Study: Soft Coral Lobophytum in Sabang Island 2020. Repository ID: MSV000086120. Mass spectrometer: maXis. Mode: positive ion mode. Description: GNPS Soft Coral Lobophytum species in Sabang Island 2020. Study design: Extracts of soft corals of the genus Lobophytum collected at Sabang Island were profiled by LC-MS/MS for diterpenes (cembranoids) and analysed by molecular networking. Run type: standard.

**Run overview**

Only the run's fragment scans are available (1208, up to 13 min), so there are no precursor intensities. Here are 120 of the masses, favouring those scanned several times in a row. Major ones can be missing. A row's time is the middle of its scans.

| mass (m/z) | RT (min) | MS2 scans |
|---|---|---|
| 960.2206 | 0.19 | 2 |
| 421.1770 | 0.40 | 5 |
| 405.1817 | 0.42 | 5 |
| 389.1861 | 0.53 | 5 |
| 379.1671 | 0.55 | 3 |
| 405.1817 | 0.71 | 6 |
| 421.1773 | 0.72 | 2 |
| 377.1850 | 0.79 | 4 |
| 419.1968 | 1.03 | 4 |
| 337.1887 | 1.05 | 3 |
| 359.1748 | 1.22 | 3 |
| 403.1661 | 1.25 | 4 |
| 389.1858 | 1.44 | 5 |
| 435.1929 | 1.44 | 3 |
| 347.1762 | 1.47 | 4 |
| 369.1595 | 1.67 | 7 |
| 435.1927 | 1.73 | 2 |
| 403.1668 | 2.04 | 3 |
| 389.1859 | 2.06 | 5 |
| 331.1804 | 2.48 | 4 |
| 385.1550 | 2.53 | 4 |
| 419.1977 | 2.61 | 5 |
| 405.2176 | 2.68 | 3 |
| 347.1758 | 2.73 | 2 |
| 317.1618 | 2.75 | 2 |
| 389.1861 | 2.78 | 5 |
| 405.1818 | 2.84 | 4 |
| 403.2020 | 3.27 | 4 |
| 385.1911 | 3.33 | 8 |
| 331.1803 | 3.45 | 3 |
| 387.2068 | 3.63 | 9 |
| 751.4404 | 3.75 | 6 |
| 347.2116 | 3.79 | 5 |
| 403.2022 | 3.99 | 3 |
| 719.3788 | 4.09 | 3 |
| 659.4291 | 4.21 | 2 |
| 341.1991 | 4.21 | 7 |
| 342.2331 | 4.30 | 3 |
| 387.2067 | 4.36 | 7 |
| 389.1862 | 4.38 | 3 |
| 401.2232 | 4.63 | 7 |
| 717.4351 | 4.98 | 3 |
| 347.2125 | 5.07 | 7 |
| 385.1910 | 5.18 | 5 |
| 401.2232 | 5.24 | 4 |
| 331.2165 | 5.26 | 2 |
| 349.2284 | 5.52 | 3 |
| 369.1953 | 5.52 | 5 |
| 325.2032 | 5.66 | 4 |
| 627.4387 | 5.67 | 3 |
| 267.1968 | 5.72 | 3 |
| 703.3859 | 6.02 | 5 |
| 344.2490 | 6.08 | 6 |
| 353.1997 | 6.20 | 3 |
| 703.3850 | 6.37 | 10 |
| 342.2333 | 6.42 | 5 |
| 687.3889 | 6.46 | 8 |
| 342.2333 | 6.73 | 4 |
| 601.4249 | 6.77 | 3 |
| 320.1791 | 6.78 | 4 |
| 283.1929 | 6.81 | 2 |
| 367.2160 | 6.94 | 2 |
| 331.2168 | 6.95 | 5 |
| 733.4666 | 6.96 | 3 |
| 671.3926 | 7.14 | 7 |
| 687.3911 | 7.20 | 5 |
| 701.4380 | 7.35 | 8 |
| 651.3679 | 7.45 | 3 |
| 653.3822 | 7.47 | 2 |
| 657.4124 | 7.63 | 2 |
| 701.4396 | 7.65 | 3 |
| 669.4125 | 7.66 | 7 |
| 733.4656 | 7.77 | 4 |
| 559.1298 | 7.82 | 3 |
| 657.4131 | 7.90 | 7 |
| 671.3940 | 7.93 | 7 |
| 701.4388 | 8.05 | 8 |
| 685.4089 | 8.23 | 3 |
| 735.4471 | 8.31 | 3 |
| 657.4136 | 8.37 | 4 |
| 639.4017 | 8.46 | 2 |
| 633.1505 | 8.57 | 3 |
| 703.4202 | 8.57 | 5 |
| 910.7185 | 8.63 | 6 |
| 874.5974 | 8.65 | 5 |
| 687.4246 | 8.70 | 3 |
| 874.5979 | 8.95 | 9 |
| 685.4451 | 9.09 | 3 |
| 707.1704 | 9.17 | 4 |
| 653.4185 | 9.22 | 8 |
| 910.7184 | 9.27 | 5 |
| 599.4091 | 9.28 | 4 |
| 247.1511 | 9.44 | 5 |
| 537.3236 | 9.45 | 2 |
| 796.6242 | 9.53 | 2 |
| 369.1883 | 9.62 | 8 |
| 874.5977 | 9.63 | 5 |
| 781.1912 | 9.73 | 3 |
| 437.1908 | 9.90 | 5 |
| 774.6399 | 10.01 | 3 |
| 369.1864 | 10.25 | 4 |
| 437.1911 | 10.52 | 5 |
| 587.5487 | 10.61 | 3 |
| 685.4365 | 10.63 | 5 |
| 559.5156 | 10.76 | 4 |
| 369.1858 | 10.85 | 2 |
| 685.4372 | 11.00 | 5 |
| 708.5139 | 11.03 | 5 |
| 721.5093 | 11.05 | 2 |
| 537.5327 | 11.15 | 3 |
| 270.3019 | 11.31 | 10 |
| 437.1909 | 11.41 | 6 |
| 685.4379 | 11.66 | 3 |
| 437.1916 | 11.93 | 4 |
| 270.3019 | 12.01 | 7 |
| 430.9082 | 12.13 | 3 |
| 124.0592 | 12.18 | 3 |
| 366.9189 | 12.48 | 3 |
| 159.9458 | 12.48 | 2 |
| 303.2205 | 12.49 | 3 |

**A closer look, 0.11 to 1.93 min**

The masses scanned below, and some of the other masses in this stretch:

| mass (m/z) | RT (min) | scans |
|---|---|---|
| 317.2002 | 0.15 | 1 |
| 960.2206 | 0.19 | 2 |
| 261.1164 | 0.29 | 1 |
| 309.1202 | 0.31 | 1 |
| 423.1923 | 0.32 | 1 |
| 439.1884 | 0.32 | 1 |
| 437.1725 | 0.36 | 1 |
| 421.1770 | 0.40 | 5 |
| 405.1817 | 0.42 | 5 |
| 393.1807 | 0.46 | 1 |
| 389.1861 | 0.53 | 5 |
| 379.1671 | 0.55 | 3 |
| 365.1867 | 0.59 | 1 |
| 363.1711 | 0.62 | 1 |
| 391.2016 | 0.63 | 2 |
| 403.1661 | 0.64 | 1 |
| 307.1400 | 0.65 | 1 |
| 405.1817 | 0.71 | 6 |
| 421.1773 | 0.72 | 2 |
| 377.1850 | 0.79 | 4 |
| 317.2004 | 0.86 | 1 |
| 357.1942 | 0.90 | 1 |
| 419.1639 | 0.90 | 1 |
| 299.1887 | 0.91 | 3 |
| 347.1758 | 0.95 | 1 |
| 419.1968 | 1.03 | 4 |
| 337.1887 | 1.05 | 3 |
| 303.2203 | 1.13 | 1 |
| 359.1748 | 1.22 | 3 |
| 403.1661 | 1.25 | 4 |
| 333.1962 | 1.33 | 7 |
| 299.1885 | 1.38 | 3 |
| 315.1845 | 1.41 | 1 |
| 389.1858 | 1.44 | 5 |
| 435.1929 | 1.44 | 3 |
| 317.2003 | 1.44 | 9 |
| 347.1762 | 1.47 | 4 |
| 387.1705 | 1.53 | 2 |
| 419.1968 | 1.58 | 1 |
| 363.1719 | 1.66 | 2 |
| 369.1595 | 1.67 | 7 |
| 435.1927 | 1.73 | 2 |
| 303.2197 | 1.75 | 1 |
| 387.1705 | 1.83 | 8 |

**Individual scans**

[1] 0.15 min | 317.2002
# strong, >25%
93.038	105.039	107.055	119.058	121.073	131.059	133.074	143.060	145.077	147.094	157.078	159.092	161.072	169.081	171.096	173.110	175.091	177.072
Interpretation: Low-mass fragments fit 143.060 C9H7N2+.

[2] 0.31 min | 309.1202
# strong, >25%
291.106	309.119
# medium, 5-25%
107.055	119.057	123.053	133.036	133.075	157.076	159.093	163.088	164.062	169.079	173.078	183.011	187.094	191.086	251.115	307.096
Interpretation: Low-mass fragments fit 157.076 C10H9N2+.

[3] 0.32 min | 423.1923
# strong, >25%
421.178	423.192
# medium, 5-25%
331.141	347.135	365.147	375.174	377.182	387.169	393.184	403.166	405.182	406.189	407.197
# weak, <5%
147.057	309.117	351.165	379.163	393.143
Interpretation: Best ion formula, uncertain: C24H27N2O5+.

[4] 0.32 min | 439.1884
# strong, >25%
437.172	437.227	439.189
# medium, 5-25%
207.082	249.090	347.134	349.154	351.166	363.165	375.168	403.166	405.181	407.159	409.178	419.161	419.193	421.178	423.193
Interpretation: Best ion formula, uncertain: C24H27N2O6+. This ion alone may not settle the call.

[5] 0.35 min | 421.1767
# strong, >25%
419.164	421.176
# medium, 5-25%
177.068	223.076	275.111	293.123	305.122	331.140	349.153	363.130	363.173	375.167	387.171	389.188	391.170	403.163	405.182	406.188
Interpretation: Ion C24H25N2O5+, likely [M+H]+ of C24H24N2O5; structure open.

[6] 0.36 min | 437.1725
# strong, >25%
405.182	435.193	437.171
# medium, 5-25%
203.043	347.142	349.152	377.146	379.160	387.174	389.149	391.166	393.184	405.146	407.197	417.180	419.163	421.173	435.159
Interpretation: Precursor loses CH4O to 405.146, CH2O2 to 391.166.

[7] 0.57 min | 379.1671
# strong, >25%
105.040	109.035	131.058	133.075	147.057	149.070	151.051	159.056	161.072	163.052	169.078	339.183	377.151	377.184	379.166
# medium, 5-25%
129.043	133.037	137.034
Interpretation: Low-mass fragments fit 137.034 C6H5N2O2+.

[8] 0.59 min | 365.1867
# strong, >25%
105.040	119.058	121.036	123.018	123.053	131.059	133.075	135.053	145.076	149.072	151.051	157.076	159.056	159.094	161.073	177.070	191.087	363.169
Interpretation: Low-mass fragments fit 157.076 C10H9N2+, 145.076 C9H9N2+.

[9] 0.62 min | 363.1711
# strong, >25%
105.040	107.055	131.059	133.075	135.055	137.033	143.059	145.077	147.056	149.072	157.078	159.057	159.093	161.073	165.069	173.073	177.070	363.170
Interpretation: Best ion formula, uncertain: C22H23N2O3+. This ion alone may not settle the call. Some main peaks are unassigned, so the spectrum may be mixed.

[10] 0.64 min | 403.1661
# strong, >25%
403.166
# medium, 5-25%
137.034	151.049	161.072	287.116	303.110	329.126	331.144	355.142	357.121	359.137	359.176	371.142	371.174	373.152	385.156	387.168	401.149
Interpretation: Precursor loses H2O to 385.156, CO2 to 359.176.

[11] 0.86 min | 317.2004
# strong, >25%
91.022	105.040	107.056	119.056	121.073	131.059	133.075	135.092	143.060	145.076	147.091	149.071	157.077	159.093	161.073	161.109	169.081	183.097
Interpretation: Low-mass fragments fit 145.076 C9H9N2+, 135.092 C8H11N2+.

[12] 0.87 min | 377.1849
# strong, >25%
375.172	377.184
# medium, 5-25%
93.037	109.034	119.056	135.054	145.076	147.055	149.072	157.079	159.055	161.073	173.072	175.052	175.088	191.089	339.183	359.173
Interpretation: Precursor loses H2O to 359.173. Low-mass fragments fit 159.055 C9H7N2O+, 145.076 C9H9N2+.

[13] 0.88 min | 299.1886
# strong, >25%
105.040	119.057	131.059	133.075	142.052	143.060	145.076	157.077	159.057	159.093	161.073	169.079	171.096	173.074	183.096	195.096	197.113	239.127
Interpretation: Low-mass fragments fit 145.076 C9H9N2+.

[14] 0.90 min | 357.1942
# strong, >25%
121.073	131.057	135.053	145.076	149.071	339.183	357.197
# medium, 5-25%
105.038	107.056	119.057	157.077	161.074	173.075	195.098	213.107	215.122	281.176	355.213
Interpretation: Precursor loses H2O to 339.183. Formula candidates: C17H30N2O4P+, score 0.59. If right, neutral C17H29N2O4P, [M+H]+. Assuming C17H30N2O4P+: assigned ions: 339.183 C17H28N2O3P+, 145.076 C9H9N2+.

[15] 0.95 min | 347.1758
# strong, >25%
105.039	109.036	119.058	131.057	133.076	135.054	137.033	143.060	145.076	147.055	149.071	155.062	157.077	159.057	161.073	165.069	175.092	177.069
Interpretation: Low-mass fragments fit 145.076 C9H9N2+, 133.076 C8H9N2+.

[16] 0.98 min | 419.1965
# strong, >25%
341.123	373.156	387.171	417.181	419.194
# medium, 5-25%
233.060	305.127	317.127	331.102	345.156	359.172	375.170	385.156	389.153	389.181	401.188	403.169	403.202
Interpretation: Best ion formula, uncertain: C25H27N2O4+. A better scan would help confirm this.

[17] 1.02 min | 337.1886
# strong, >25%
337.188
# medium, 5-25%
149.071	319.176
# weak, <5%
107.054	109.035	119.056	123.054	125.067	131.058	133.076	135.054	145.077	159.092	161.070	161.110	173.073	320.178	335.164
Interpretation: Low-mass fragments fit 159.092 C10H11N2+, 133.076 C8H9N2+.

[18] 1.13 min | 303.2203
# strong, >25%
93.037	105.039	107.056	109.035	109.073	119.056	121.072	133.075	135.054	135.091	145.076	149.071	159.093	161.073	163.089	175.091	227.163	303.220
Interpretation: Not annotated.

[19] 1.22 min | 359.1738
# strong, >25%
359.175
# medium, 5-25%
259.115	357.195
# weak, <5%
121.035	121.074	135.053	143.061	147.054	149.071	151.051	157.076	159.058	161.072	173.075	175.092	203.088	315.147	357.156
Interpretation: Low-mass fragments fit 157.076 C10H9N2+, 143.061 C9H7N2+.

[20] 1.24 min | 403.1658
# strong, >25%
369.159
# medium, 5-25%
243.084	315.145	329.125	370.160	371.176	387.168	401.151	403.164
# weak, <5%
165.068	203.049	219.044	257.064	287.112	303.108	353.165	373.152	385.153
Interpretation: Formula candidates: C16H27N4O6S+, score 0.09.

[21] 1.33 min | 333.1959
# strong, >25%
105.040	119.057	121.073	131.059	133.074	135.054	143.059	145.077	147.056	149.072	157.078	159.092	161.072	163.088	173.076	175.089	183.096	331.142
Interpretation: Low-mass fragments fit 159.092 C10H11N2+, 145.077 C9H9N2+. Possible markers: 159.092 (tryptophan immonium).

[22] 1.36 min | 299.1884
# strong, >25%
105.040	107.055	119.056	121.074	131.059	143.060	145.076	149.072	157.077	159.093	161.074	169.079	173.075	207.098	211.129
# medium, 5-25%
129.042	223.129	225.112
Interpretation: Low-mass fragments fit 145.076 C9H9N2+, 143.060 C9H7N2+.

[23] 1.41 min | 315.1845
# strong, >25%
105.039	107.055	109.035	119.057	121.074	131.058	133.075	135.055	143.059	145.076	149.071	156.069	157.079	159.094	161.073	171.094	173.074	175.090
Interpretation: Low-mass fragments fit 145.076 C9H9N2+.

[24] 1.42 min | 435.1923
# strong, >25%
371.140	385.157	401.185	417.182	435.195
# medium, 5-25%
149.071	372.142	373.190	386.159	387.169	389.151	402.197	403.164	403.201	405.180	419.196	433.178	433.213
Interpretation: Best ion formula, uncertain: C25H27N2O5+.

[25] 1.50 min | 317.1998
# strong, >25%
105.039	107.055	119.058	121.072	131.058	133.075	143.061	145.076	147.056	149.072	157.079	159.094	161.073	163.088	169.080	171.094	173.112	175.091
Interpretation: Low-mass fragments fit 145.076 C9H9N2+.

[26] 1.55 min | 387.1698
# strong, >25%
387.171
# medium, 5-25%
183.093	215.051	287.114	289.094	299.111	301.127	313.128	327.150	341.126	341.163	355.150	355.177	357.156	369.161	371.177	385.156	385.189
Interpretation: Precursor loses CH2O2 to 341.163.

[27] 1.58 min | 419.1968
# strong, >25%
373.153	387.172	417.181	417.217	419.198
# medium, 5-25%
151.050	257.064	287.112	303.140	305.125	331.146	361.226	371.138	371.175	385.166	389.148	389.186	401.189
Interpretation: Best ion formula, uncertain: C25H27N2O4+.

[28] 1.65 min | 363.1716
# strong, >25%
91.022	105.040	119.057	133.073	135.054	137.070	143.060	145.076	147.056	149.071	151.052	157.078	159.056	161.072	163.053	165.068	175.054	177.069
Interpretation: Low-mass fragments fit 145.076 C9H9N2+, 143.060 C9H7N2+.

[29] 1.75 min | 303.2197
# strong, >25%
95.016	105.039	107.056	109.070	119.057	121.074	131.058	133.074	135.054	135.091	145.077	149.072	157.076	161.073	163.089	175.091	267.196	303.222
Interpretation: Low-mass fragments fit 157.076 C10H9N2+, 145.077 C9H9N2+.

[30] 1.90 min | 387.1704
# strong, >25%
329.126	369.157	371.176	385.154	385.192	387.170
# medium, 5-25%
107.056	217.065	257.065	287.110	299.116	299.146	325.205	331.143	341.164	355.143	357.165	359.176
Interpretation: Precursor loses CO to 359.176, CH4O to 355.143, CH2O2 to 341.164.

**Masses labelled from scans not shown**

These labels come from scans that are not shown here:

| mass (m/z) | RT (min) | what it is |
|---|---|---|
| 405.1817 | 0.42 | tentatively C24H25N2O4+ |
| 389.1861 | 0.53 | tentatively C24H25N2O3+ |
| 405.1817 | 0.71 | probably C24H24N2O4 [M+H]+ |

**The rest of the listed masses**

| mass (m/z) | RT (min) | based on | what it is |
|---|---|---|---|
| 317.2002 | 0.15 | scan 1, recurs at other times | no label (perhaps background, or a peak's tail) |
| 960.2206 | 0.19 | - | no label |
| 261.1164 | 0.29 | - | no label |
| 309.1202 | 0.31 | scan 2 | no label |
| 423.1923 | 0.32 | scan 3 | tentatively C24H27N2O5+ |
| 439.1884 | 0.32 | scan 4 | tentatively C24H27N2O6+ |
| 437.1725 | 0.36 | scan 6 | no label |
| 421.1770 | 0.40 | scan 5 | probably C24H24N2O5 [M+H]+ |
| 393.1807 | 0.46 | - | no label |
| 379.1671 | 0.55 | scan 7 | no label |
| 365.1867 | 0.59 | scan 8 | no label |
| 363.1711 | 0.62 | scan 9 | tentatively C22H23N2O3+ (the spectrum may be mixed) |
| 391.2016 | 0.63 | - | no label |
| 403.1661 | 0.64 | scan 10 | no label |
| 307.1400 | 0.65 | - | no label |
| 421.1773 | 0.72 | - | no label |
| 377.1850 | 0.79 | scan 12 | no label |
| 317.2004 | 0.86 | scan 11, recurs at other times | no label (perhaps background, or a peak's tail) |
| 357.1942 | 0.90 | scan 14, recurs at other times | no label (perhaps background, or a peak's tail) |
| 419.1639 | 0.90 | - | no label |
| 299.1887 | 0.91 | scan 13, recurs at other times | no label (perhaps background, or a peak's tail) |
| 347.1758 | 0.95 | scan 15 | no label |
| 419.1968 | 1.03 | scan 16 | tentatively C25H27N2O4+ |
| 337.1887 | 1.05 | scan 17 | no label |
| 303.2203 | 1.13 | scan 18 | no label |
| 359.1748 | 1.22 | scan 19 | no label |
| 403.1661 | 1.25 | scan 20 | no label |
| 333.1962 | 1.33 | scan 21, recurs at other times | no label (perhaps background, or a peak's tail) |
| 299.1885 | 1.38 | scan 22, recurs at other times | no label (perhaps background, or a peak's tail) |
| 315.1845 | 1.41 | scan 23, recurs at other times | no label (perhaps background, or a peak's tail) |
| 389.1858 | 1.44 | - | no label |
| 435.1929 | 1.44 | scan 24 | tentatively C25H27N2O5+ |
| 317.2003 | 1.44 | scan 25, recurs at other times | no label (perhaps background, or a peak's tail) |
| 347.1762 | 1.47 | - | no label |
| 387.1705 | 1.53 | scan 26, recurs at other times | no label (perhaps background, or a peak's tail) |
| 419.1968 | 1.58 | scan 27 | tentatively C25H27N2O4+ |
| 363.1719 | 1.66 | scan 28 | no label |
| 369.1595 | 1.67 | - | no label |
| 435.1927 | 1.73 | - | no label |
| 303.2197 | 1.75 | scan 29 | no label |
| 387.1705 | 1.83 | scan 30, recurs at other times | no label (perhaps background, or a peak's tail) |